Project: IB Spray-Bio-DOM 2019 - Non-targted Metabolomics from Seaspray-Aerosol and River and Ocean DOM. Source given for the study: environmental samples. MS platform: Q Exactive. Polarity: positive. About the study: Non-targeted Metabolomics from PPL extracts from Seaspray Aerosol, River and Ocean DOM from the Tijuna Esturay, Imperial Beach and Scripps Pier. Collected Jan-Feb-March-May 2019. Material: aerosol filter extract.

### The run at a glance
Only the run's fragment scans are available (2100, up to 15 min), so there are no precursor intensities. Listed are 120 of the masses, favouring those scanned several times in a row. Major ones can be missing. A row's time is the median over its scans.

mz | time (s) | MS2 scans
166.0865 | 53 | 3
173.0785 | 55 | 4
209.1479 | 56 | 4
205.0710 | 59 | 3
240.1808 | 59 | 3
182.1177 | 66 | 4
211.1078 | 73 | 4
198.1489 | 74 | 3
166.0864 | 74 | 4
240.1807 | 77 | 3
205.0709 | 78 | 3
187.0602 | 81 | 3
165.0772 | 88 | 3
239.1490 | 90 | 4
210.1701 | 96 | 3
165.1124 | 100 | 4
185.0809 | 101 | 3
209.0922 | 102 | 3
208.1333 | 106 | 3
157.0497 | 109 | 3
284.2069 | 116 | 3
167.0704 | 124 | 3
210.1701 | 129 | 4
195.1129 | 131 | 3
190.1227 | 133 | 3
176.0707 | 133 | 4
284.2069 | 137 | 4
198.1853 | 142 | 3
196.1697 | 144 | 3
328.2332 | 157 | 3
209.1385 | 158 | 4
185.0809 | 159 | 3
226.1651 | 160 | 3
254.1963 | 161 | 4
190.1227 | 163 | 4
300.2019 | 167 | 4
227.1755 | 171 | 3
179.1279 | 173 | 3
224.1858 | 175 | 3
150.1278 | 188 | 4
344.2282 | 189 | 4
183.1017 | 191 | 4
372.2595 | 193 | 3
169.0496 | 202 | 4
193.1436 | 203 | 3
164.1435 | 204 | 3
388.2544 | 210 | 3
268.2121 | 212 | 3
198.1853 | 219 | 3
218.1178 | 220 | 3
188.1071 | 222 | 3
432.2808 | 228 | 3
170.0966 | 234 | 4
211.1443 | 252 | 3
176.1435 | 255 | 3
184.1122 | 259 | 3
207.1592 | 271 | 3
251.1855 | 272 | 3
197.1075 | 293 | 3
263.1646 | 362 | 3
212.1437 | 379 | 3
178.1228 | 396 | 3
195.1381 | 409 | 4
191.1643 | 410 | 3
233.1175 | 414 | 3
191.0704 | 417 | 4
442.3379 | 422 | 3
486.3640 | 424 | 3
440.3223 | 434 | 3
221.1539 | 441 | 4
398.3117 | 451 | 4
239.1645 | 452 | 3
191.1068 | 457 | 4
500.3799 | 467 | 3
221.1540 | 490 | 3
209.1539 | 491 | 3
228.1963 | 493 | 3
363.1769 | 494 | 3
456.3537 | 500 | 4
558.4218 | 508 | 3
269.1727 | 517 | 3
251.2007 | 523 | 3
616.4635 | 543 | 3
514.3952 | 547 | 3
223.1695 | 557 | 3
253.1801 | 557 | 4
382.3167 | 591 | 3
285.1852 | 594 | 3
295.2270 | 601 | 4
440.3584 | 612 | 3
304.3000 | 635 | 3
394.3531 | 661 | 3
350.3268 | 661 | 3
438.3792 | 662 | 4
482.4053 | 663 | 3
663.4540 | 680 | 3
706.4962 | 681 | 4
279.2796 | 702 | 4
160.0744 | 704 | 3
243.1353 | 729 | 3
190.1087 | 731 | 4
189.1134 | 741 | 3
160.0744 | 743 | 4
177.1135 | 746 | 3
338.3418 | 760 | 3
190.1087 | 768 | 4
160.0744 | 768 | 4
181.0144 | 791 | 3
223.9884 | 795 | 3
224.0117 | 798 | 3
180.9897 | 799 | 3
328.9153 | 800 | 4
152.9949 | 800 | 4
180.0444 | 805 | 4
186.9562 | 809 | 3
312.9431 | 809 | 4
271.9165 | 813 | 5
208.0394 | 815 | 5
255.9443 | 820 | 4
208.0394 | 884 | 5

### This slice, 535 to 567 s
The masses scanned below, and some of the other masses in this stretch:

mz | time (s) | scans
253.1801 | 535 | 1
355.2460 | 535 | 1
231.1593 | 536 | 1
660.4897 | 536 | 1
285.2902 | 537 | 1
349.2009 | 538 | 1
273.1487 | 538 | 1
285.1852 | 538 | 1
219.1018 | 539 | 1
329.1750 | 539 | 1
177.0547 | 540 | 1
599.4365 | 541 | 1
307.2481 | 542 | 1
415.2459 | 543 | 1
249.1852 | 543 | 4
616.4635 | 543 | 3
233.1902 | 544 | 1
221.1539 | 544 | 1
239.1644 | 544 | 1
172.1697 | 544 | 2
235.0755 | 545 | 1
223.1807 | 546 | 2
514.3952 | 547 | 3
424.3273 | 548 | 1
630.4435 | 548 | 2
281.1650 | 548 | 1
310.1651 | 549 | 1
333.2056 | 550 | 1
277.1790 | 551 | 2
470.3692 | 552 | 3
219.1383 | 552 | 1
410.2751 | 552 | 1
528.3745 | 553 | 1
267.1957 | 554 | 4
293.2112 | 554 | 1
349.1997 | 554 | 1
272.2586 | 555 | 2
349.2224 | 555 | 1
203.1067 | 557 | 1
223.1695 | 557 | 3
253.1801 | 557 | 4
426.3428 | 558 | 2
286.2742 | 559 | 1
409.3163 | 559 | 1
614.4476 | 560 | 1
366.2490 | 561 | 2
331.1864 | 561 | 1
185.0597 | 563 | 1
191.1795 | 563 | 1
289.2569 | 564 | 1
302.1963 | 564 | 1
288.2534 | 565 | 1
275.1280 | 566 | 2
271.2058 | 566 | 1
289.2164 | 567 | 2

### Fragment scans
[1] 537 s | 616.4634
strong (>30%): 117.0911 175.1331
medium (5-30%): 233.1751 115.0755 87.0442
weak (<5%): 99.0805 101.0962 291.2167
PPG (10), CC(O)COC(C)COC(C)COC(C)COC(C)COC(C)COC(C)COC(C)COC(C)COC(C)CO or a close isomer (C30H62O11, [M+NH4]+). (p = 0.95). Likely class: Organooxygen compounds.
Possible structures for C30H62O11 [M+NH4]+ (probability): 0.48 PPG (10), CC(O)COC(C)COC(C)COC(C)COC(C)COC(C)COC(C)COC(C)COC(C)COC(C)CO; 0.10 CC(O)COC(C)COC(C)COC(C)COC(C)COCC(C)OCC(C)OCC(C)OCC(C)OCC(C)O; 0.42 other
Peak assignments: 87.0442 = C4H7O2+; 99.0805 = C6H11O+; 101.0962 = C6H13O+; 115.0755 = C6H11O2+; 117.0911 = C6H13O2+; 175.1331 = C9H19O3+; 233.1751 = C12H25O4+

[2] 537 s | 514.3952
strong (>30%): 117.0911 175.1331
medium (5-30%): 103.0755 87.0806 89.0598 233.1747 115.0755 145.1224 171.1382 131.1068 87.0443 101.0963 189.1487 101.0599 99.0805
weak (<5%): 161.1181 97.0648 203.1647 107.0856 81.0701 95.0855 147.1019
C25H56NO9+; most likely C25H52O9 as [M+NH4]+. No structure assigned. (p = 0.95). Likely class: Organooxygen compounds.
Peak assignments: 87.0443 = C4H7O2+; 87.0806 = C5H11O+; 89.0598 = C4H9O2+; 97.0648 = C6H9O+; 99.0805 = C6H11O+; 101.0599 = C5H9O2+; 101.0963 = C6H13O+; 103.0755 = C5H11O2+; 115.0755 = C6H11O2+; 117.0911 = C6H13O2+; 131.1068 = C7H15O2+; 145.1224 = C8H17O2+; 161.1181 = C8H17O3+; 171.1382 = C10H19O2+; 175.1331 = C9H19O3+; 189.1487 = C10H21O3+; 233.1747 = C12H25O4+

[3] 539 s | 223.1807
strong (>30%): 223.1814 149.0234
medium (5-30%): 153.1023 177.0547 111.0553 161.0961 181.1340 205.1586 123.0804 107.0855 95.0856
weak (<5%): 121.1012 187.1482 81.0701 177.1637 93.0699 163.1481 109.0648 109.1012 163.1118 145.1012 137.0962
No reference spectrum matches. No confident formula. Precursor loses C3H6 to 181.1340. Fragments with one fitting formula: 153.1023 C8H13N2O+, 123.0804 C8H11O+, 111.0553 C5H7N2O+, 107.0855 C8H11+, 95.0856 C7H11+.

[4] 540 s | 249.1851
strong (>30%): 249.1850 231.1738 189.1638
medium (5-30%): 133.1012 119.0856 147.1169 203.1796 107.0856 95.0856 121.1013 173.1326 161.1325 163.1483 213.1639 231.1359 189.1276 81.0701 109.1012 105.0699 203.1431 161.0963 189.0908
The ion is C16H25O2+. (p = 1.00).
Peak assignments: 81.0701 = C6H9+ loss of C10H16O2; 95.0856 = C7H11+ loss of C9H14O2; 105.0699 = C8H9+ loss of C8H16O2; 107.0856 = C8H11+ loss of C8H14O2; 109.1012 = C8H13+ loss of C8H12O2; 119.0856 = C9H11+ loss of C7H14O2; 133.1012 = C10H13+ loss of C6H12O2; 147.1169 = C11H15+ loss of C5H10O2; 161.0963 = C11H13O+ loss of C5H12O; 161.1325 = C12H17+ loss of C4H8O2; 163.1483 = C12H19+ loss of C4H6O2; 173.1326 = C13H17+ loss of C3H8O2; 189.1276 = C13H17O+ loss of C3H8O; 189.1638 = C14H21+ loss of C2H4O2; 203.1431 = C14H19O+ loss of C2H6O; 203.1796 = C15H23+ loss of CH2O2; 213.1639 = C16H21+ loss of 2 H2O; 231.1738 = C16H23O+ loss of H2O; 249.1850 = precursor

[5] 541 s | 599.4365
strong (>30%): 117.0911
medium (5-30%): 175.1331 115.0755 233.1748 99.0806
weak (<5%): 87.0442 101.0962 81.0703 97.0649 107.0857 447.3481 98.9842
Elutes with scan 1, and together they fit one molecule, C30H62O11, as [M+NH4]+ there and [M+H]+ here. Tentatively PPG (10), CC(O)COC(C)COC(C)COC(C)COC(C)COC(C)COC(C)COC(C)COC(C)COC(C)CO (C30H62O11, [M+H]+). (p = 0.51). Likely class: Organooxygen compounds.
Possible structures for C30H62O11 [M+H]+ (probability): 0.51 PPG (10), CC(O)COC(C)COC(C)COC(C)COC(C)COC(C)COC(C)COC(C)COC(C)COC(C)CO; 0.09 CC(O)COC(C)COC(C)COC(C)COC(C)COCC(C)OCC(C)OCC(C)OCC(C)OCC(C)O; 0.40 other
Peak assignments: 99.0806 = C6H11O+; 115.0755 = C6H11O2+; 117.0911 = C6H13O2+; 175.1331 = C9H19O3+; 233.1748 = C12H25O4+

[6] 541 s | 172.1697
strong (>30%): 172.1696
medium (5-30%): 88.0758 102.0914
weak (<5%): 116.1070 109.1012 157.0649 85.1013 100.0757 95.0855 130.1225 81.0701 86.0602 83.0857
C10H22NO+; most likely C10H21NO as [M+H]+. No structure assigned. (p = 0.95).
Possible structures for C10H21NO [M+H]+ (probability): 0.12 Decanamide, CCCCCCCCCC(N)=O; 0.07 N,N-Dimethyloctanamide, CCCCCCCC(=O)N(C)C; 0.81 other
Peak assignments: 85.1013 = C6H13+ loss of C4H9NO; 88.0758 = C4H10NO+ loss of C6H12; 100.0757 = C5H10NO+ loss of C5H12; 102.0914 = C5H12NO+ loss of C5H10; 109.1012 = C8H13+; 116.1070 = C6H14NO+ loss of C4H8; 172.1696 = precursor

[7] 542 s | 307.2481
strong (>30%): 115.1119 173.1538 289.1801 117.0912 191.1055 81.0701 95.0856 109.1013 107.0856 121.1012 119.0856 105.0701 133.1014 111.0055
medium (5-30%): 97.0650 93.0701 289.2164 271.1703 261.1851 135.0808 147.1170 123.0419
C16H35O5+; most likely C16H34O5 as [M+H]+. No structure assigned. (p = 0.95). Likely class: Organooxygen compounds.
Possible structures for C16H34O5 [M+H]+ (probability): 0.09 CCCCOCC(C)OCC(C)OCC(C)OCC(C)O; 0.03 2-[2-[2-(2-butoxypropoxy)propoxy]propoxy]propan-1-ol, CCCCOC(C)COC(C)COC(C)COC(C)CO; 0.88 other
Peak assignments: 81.0701 = C6H9+; 93.0701 = C7H9+; 95.0856 = C7H11+; 97.0650 = C6H9O+; 105.0701 = C8H9+; 107.0856 = C8H11+; 109.1013 = C8H13+; 115.1119 = C7H15O+ loss of C9H20O4; 117.0912 = C6H13O2+ loss of C10H22O3; 119.0856 = C9H11+; 133.1014 = C10H13+; 135.0808 = C9H11O+; 147.1170 = C11H15+; 173.1538 = C10H21O2+ loss of C6H14O3

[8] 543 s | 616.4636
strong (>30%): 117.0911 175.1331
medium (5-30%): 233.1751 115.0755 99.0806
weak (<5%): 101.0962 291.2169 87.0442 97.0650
PPG (10), CC(O)COC(C)COC(C)COC(C)COC(C)COC(C)COC(C)COC(C)COC(C)COC(C)CO or a close isomer (C30H62O11, [M+NH4]+). (p = 0.95). Likely class: Organooxygen compounds.
Possible structures for C30H62O11 [M+NH4]+ (probability): 0.48 PPG (10), CC(O)COC(C)COC(C)COC(C)COC(C)COC(C)COC(C)COC(C)COC(C)COC(C)CO; 0.10 CC(O)COC(C)COC(C)COC(C)COC(C)COCC(C)OCC(C)OCC(C)OCC(C)OCC(C)O; 0.42 other
Peak assignments: 99.0806 = C6H11O+; 101.0962 = C6H13O+; 115.0755 = C6H11O2+; 117.0911 = C6H13O2+; 175.1331 = C9H19O3+; 233.1751 = C12H25O4+

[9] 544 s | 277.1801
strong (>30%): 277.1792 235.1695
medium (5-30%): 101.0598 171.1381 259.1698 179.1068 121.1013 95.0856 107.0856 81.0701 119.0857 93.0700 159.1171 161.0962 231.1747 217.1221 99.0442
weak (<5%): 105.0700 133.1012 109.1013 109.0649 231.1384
The ion is C17H25O3+. (p = 1.00).
Peak assignments: 81.0701 = C6H9+ loss of C11H16O3; 93.0700 = C7H9+ loss of C10H16O3; 95.0856 = C7H11+ loss of C10H14O3; 99.0442 = C5H7O2+ loss of C12H18O; 101.0598 = C5H9O2+ loss of C12H16O; 105.0700 = C8H9+ loss of C9H16O3; 107.0856 = C8H11+ loss of C9H14O3; 109.0649 = C7H9O+ loss of C10H16O2; 109.1013 = C8H13+ loss of C9H12O3; 119.0857 = C9H11+ loss of C8H14O3; 133.1012 = C10H13+ loss of C7H12O3; 159.1171 = C12H15+ loss of C5H10O3; 161.0962 = C11H13O+ loss of C6H12O2; 171.1381 = C10H19O2+ loss of C7H6O; 179.1068 = C11H15O2+ loss of C6H10O; 217.1221 = C14H17O2+ loss of C3H8O; 231.1384 = C15H19O2+ loss of C2H6O; 231.1747 = C16H23O+ loss of CH2O2; 235.1695 = C15H23O2+ loss of C2H2O; 259.1698 = C17H23O2+ loss of H2O; 277.1792 = precursor

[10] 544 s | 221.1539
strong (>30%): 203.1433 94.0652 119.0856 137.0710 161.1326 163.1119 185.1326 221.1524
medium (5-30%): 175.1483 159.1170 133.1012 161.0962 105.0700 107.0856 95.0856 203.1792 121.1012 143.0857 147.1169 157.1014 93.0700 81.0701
The ion is C14H21O2+. (p = 1.00).
Peak assignments: 81.0701 = C6H9+ loss of C8H12O2; 93.0700 = C7H9+ loss of C7H12O2; 95.0856 = C7H11+ loss of C7H10O2; 105.0700 = C8H9+ loss of C6H12O2; 107.0856 = C8H11+ loss of C6H10O2; 119.0856 = C9H11+ loss of C5H10O2; 133.1012 = C10H13+ loss of C4H8O2; 143.0857 = C11H11+; 147.1169 = C11H15+ loss of C3H6O2; 157.1014 = C12H13+; 159.1170 = C12H15+ loss of C2H6O2; 161.0962 = C11H13O+ loss of C3H8O; 161.1326 = C12H17+ loss of C2H4O2; 163.1119 = C11H15O+ loss of C3H6O; 175.1483 = C13H19+ loss of CH2O2; 185.1326 = C14H17+ loss of 2 H2O; 203.1433 = C14H19O+ loss of H2O; 221.1524 = precursor

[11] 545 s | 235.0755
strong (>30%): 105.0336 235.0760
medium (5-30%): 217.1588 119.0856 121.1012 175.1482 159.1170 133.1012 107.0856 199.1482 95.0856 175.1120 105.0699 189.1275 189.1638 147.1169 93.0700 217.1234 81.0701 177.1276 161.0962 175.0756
Tentative composition C16H11O2+.

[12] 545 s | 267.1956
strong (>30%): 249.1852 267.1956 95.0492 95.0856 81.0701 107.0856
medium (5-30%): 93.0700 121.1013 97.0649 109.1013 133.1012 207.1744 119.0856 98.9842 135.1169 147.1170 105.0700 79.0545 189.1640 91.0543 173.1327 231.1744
The ion is C16H27O3+. (p = 1.00).
Peak assignments: 79.0545 = C6H7+ loss of C10H20O3; 81.0701 = C6H9+ loss of C10H18O3; 91.0543 = C7H7+ loss of C9H20O3; 93.0700 = C7H9+ loss of C9H18O3; 95.0492 = C6H7O+ loss of C10H20O2; 95.0856 = C7H11+ loss of C9H16O3; 97.0649 = C6H9O+ loss of C10H18O2; 105.0700 = C8H9+ loss of C8H18O3; 107.0856 = C8H11+ loss of C8H16O3; 109.1013 = C8H13+ loss of C8H14O3; 119.0856 = C9H11+ loss of C7H16O3; 133.1012 = C10H13+ loss of C6H14O3; 135.1169 = C10H15+ loss of C6H12O3; 147.1170 = C11H15+ loss of C5H12O3; 173.1327 = C13H17+; 189.1640 = C14H21+ loss of C2H6O3; 207.1744 = C14H23O+ loss of C2H4O2; 231.1744 = C16H23O+ loss of 2 H2O; 249.1852 = C16H25O2+ loss of H2O; 267.1956 = precursor

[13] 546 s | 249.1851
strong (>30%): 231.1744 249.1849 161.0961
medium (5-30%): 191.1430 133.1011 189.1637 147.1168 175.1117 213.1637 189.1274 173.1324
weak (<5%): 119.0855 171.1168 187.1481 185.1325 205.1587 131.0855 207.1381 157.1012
The ion is C16H25O2+. (p = 1.00).
Peak assignments: 119.0855 = C9H11+ loss of C7H14O2; 133.1011 = C10H13+ loss of C6H12O2; 147.1168 = C11H15+ loss of C5H10O2; 161.0961 = C11H13O+ loss of C5H12O; 173.1324 = C13H17+ loss of C3H8O2; 175.1117 = C12H15O+ loss of C4H10O; 189.1274 = C13H17O+ loss of C3H8O; 189.1637 = C14H21+ loss of C2H4O2; 191.1430 = C13H19O+ loss of C3H6O; 213.1637 = C16H21+ loss of 2 H2O; 231.1744 = C16H23O+ loss of H2O; 249.1849 = precursor

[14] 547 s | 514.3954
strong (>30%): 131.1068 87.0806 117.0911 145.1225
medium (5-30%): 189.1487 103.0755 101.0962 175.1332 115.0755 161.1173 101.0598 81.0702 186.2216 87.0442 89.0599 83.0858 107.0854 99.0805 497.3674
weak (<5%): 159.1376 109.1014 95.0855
C25H56NO9+; most likely C25H52O9 as [M+NH4]+. No structure assigned. (p = 0.93). Likely class: Organooxygen compounds.
Peak assignments: 81.0702 = C6H9+; 83.0858 = C6H11+; 87.0442 = C4H7O2+; 87.0806 = C5H11O+; 89.0599 = C4H9O2+; 95.0855 = C7H11+; 99.0805 = C6H11O+; 101.0598 = C5H9O2+; 101.0962 = C6H13O+; 103.0755 = C5H11O2+; 107.0854 = C8H11+; 109.1014 = C8H13+; 115.0755 = C6H11O2+; 117.0911 = C6H13O2+; 131.1068 = C7H15O2+; 145.1225 = C8H17O2+; 159.1376 = C9H19O2+; 161.1173 = C8H17O3+; 175.1332 = C9H19O3+; 186.2216 = C12H28N+; 189.1487 = C10H21O3+; 497.3674 = C25H53O9+ loss of NH3

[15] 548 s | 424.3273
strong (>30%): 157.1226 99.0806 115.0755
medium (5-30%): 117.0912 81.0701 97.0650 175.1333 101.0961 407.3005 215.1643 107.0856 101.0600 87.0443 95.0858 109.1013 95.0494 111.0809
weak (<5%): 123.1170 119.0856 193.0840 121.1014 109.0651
Tentatively C=CCOCC(C)OCC(C)OCC(C)OCC(C)OCC(C)OCC(C)O (C21H42O7, [M+NH4]+). (p = 0.60). Likely class: Organooxygen compounds.
Possible structures for C21H42O7 [M+NH4]+ (probability): 0.60 C=CCOCC(C)OCC(C)OCC(C)OCC(C)OCC(C)OCC(C)O; 0.40 other
Peak assignments: 81.0701 = C6H9+; 87.0443 = C4H7O2+; 95.0494 = C6H7O+; 95.0858 = C7H11+; 97.0650 = C6H9O+; 99.0806 = C6H11O+; 101.0600 = C5H9O2+; 101.0961 = C6H13O+; 107.0856 = C8H11+; 109.0651 = C7H9O+; 109.1013 = C8H13+; 111.0809 = C7H11O+; 115.0755 = C6H11O2+; 117.0912 = C6H13O2+; 119.0856 = C9H11+; 123.1170 = C9H15+; 157.1226 = C9H17O2+; 175.1333 = C9H19O3+; 215.1643 = C12H23O3+; 407.3005 = C21H43O7+ loss of NH3

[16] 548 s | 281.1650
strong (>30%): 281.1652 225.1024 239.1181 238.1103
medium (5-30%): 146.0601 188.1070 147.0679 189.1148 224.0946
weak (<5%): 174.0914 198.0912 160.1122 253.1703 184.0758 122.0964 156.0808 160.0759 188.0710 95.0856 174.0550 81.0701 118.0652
Tentative composition C18H21N2O+. (p = 0.73).
Peak assignments: 146.0601 = C9H8NO+ loss of C9H13N; 147.0679 = C9H9NO+•; 160.1122 = C11H14N+ loss of C7H7NO; 174.0914 = C11H12NO+ loss of C7H9N; 188.1070 = C12H14NO+ loss of C6H7N; 189.1148 = C12H15NO+•; 198.0912 = C13H12NO+ loss of C5H9N; 224.0946 = C14H12N2O+•; 225.1024 = C14H13N2O+ loss of C4H8; 238.1103 = C15H14N2O+•; 239.1181 = C15H15N2O+ loss of C3H6; 281.1652 = precursor

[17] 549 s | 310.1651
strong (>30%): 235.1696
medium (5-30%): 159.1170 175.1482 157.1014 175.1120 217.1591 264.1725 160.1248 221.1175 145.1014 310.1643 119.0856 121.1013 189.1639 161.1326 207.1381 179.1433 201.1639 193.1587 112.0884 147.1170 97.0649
Tentative composition C16H24NO5+. (p = 0.65).
Peak assignments: 97.0649 = C6H9O+; 119.0856 = C9H11+ loss of C7H13NO5; 145.1014 = C11H13+ loss of C5H11NO5; 147.1170 = C11H15+ loss of C5H9NO5; 157.1014 = C12H13+ loss of C4H11NO5; 159.1170 = C12H15+ loss of C4H9NO5; 160.1248 = C12H16+•; 161.1326 = C12H17+ loss of C4H7NO5; 175.1120 = C12H15O+ loss of C4H9NO4; 175.1482 = C13H19+ loss of C3H5NO5; 179.1433 = C12H19O+ loss of C4H5NO4; 189.1639 = C14H21+ loss of C2H3NO5; 193.1587 = C13H21O+ loss of C3H3NO4; 201.1639 = C15H21+ loss of CH3NO5; 207.1381 = C13H19O2+ loss of C3H5NO3; 217.1591 = C15H21O+ loss of CH3NO4; 221.1175 = C13H17O3+ loss of C3H7NO2; 235.1696 = C15H23O2+ loss of CHNO3; 310.1643 = precursor

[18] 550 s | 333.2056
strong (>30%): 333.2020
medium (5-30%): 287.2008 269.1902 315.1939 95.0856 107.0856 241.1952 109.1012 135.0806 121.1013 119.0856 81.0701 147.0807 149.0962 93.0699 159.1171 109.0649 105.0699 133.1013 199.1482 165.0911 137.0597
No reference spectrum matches. No confident formula. Precursor loses H2O to 315.1939, CH2O2 to 287.2008, CH2O2 + H2O to 269.1902. Fragments with one fitting formula: 165.0911 C10H13O2+, 159.1171 C12H15+, 149.0962 C10H13O+, 137.0597 C8H9O2+, 135.0806 C9H11O+, 133.1013 C10H13+, 119.0856 C9H11+, 109.1012 C8H13+, 109.0649 C7H9O+, 107.0856 C8H11+, 105.0699 C8H9+, 95.0856 C7H11+, 93.0699 C7H9+, 81.0701 C6H9+.

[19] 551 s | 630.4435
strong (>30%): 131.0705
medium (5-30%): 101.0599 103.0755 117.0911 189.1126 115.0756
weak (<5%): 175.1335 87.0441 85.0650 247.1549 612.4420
C30H64NO12+; most likely C30H60O12 as [M+NH4]+. No structure assigned. A better scan would help confirm this. (p = 0.78).
Peak assignments: 101.0599 = C5H9O2+; 103.0755 = C5H11O2+; 115.0756 = C6H11O2+; 117.0911 = C6H13O2+; 131.0705 = C6H11O3+; 175.1335 = C9H19O3+; 189.1126 = C9H17O4+

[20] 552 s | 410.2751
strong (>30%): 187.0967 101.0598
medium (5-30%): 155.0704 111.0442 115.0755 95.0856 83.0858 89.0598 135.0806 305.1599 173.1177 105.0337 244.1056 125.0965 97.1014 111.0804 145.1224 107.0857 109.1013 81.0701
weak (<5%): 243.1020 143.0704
Tentative composition C19H40NO8+. (p = 0.57).
Peak assignments: 81.0701 = C6H9+; 83.0858 = C6H11+; 89.0598 = C4H9O2+; 95.0856 = C7H11+; 97.1014 = C7H13+; 101.0598 = C5H9O2+; 105.0337 = C7H5O+; 107.0857 = C8H11+; 109.1013 = C8H13+; 111.0442 = C6H7O2+; 111.0804 = C7H11O+; 115.0755 = C6H11O2+; 125.0965 = C8H13O+; 135.0806 = C9H11O+; 143.0704 = C7H11O3+; 145.1224 = C8H17O2+; 155.0704 = C8H11O3+; 173.1177 = C9H17O3+; 187.0967 = C9H15O4+

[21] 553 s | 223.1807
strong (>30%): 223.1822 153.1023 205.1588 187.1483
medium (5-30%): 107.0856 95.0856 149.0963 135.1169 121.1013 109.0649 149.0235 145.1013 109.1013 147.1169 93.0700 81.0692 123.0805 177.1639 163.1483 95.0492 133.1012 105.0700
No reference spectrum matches. No confident formula. Fragments with one fitting formula: 163.1483 C12H19+, 153.1023 C8H13N2O+, 149.0963 C10H13O+, 147.1169 C11H15+, 135.1169 C10H15+, 133.1012 C10H13+, 123.0805 C8H11O+, 109.1013 C8H13+, 109.0649 C7H9O+, 107.0856 C8H11+, 105.0700 C8H9+, 95.0856 C7H11+, 95.0492 C6H7O+, 93.0700 C7H9+.

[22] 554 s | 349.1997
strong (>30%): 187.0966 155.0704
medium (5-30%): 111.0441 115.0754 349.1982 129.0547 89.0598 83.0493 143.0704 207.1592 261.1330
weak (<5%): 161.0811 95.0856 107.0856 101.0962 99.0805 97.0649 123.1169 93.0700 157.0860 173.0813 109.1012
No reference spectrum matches. No confident formula. Fragments with one fitting formula: 155.0704 C8H11O3+, 143.0704 C7H11O3+, 129.0547 C6H9O3+, 115.0754 C6H11O2+, 111.0441 C6H7O2+, 89.0598 C4H9O2+, 83.0493 C5H7O+.

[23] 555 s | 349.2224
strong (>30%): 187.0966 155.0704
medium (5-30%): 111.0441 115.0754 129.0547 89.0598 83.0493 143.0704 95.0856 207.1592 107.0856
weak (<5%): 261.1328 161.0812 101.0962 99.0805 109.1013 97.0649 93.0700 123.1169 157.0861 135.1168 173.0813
C17H33O7+; most likely C17H32O7 as [M+H]+. No structure assigned. (p = 0.99).
Peak assignments: 83.0493 = C5H7O+; 89.0598 = C4H9O2+; 95.0856 = C7H11+; 107.0856 = C8H11+; 111.0441 = C6H7O2+; 115.0754 = C6H11O2+; 129.0547 = C6H9O3+; 143.0704 = C7H11O3+; 155.0704 = C8H11O3+; 161.0812 = C7H13O4+ loss of C10H20O3; 187.0966 = C9H15O4+ loss of C8H18O3; 207.1592 = C10H23O4+ loss of C7H10O3; 261.1328 = C12H21O6+ loss of C5H12O

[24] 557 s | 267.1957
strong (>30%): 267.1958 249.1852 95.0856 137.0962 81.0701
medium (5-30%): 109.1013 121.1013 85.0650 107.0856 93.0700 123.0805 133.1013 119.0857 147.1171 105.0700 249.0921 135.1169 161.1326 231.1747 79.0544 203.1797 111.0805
C16H27O3+; most likely C16H26O3 as [M+H]+. No structure assigned. (p = 0.80).
Possible structures for C16H26O3 [M+H]+ (probability): 0.24 9-(5-propylfuran-2-yl)nonanoic acid, CCCc1ccc(CCCCCCCCC(=O)O)o1; 0.13 5-Butyl-2-furanoctanoic acid, CCCCc1ccc(CCCCCCCC(=O)O)o1; 0.63 other
Peak assignments: 79.0544 = C6H7+ loss of C10H20O3; 81.0701 = C6H9+ loss of C10H18O3; 85.0650 = C5H9O+ loss of C11H18O2; 93.0700 = C7H9+ loss of C9H18O3; 95.0856 = C7H11+ loss of C9H16O3; 105.0700 = C8H9+ loss of C8H18O3; 107.0856 = C8H11+ loss of C8H16O3; 109.1013 = C8H13+ loss of C8H14O3; 111.0805 = C7H11O+ loss of C9H16O2; 119.0857 = C9H11+ loss of C7H16O3; 123.0805 = C8H11O+ loss of C8H16O2; 133.1013 = C10H13+ loss of C6H14O3; 135.1169 = C10H15+ loss of C6H12O3; 137.0962 = C9H13O+ loss of C7H14O2; 147.1171 = C11H15+ loss of C5H12O3; 161.1326 = C12H17+ loss of C4H10O3; 203.1797 = C15H23+ loss of CH2O2 + H2O; 231.1747 = C16H23O+ loss of 2 H2O; 249.1852 = C16H25O2+ loss of H2O; 267.1958 = precursor

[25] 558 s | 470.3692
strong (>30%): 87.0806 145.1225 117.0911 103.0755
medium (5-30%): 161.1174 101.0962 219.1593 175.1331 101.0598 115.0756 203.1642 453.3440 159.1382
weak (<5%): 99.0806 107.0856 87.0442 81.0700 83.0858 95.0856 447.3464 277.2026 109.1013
C23H52NO8+; most likely C23H48O8 as [M+NH4]+. No structure assigned. (p = 0.99). Likely class: Organooxygen compounds.
Possible structures for C23H48O8 [M+NH4]+ (probability): 0.26 CCOCC(C)OCC(C)OCC(C)OCC(C)OCC(C)OCC(C)OCC(C)O; 0.07 CCOC(C)COC(C)COC(C)COC(C)COC(C)COC(C)COC(C)CO; 0.67 other
Peak assignments: 87.0806 = C5H11O+; 101.0598 = C5H9O2+; 101.0962 = C6H13O+; 103.0755 = C5H11O2+; 115.0756 = C6H11O2+; 117.0911 = C6H13O2+; 145.1225 = C8H17O2+; 159.1382 = C9H19O2+; 161.1174 = C8H17O3+; 175.1331 = C9H19O3+; 203.1642 = C11H23O3+; 219.1593 = C11H23O4+

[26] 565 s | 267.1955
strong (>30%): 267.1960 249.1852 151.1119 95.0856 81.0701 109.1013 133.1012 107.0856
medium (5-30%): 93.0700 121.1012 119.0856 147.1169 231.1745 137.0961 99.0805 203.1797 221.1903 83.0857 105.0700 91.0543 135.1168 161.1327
The ion is C16H27O3+. (p = 1.00).
Peak assignments: 81.0701 = C6H9+ loss of C10H18O3; 83.0857 = C6H11+ loss of C10H16O3; 91.0543 = C7H7+ loss of C9H20O3; 93.0700 = C7H9+ loss of C9H18O3; 95.0856 = C7H11+ loss of C9H16O3; 99.0805 = C6H11O+ loss of C10H16O2; 105.0700 = C8H9+ loss of C8H18O3; 107.0856 = C8H11+ loss of C8H16O3; 109.1013 = C8H13+ loss of C8H14O3; 119.0856 = C9H11+ loss of C7H16O3; 133.1012 = C10H13+ loss of C6H14O3; 135.1168 = C10H15+ loss of C6H12O3; 137.0961 = C9H13O+ loss of C7H14O2; 147.1169 = C11H15+ loss of C5H12O3; 151.1119 = C10H15O+ loss of C6H12O2; 161.1327 = C12H17+ loss of C4H10O3; 203.1797 = C15H23+ loss of CH2O2 + H2O; 221.1903 = C15H25O+ loss of CH2O2; 231.1745 = C16H23O+ loss of 2 H2O; 249.1852 = C16H25O2+ loss of H2O; 267.1960 = precursor

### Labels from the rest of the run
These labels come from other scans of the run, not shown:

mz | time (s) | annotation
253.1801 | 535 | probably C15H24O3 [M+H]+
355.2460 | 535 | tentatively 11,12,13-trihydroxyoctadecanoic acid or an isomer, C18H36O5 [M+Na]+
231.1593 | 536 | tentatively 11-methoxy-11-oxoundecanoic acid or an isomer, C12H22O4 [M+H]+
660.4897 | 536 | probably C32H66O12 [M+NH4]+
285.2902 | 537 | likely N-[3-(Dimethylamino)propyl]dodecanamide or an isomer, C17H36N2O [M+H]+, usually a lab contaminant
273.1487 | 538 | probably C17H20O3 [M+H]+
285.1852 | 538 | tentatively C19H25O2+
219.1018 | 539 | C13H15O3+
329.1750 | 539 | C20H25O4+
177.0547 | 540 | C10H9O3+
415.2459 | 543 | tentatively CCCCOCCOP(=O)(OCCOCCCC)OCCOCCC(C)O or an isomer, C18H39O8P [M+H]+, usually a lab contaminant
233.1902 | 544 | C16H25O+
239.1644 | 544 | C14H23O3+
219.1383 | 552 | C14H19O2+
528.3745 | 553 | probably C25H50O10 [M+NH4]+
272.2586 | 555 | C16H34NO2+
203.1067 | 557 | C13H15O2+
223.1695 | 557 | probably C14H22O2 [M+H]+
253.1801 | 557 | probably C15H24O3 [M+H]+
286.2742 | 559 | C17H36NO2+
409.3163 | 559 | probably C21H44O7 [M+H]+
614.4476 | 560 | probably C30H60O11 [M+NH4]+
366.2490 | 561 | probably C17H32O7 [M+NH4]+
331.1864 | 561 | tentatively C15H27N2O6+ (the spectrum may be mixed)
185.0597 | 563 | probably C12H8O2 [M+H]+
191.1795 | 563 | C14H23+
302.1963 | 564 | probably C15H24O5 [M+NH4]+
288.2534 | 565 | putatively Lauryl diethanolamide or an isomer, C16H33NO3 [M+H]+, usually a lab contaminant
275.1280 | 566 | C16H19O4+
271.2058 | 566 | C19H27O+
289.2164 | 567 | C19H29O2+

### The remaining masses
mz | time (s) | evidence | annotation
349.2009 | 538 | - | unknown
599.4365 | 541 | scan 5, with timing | probably [M+H]+ of the molecule that gives 616.4635 (PPG (10) or an isomer), usually a lab contaminant
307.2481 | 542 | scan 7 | probably C16H34O5 [M+H]+
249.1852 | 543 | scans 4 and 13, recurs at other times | C16H25O2+ (perhaps background, or a peak's tail)
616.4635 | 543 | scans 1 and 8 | PPG (10) or an isomer, C30H62O11 [M+NH4]+, usually a lab contaminant
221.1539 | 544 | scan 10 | C14H21O2+
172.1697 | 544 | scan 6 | probably C10H21NO [M+H]+
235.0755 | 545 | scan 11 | tentatively C16H11O2+
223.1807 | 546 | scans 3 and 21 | unknown
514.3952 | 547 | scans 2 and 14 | probably C25H52O9 [M+NH4]+
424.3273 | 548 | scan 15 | tentatively C=CCOCC(C)OCC(C)OCC(C)OCC(C)OCC(C)OCC(C)O, C21H42O7 [M+NH4]+, usually a lab contaminant
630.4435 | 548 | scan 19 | probably C30H60O12 [M+NH4]+
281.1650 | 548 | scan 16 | tentatively C18H21N2O+
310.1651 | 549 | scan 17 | tentatively C16H24NO5+
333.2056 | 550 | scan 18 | unknown
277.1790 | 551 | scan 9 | C17H25O3+
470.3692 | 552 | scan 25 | probably C23H48O8 [M+NH4]+
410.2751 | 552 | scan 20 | tentatively C19H40NO8+
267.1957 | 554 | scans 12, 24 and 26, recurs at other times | probably C16H26O3 [M+H]+ (perhaps background, or a peak's tail)
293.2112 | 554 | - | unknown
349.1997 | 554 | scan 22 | unknown
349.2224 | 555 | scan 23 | probably C17H32O7 [M+H]+
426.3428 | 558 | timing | probably [M+NH4]+ of the molecule that gives 409.3163 (C21H44O7)
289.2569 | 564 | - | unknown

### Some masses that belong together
- At 543 s, 2 masses probably come from one molecule, PPG (10) or an isomer (C30H62O11), usually a lab contaminant: 616.4635 [M+NH4]+ and 599.4365 [M+H]+.
- At 559 s, 2 masses probably come from one molecule, C21H44O7: 409.3163 [M+H]+ and 426.3428 [M+NH4]+.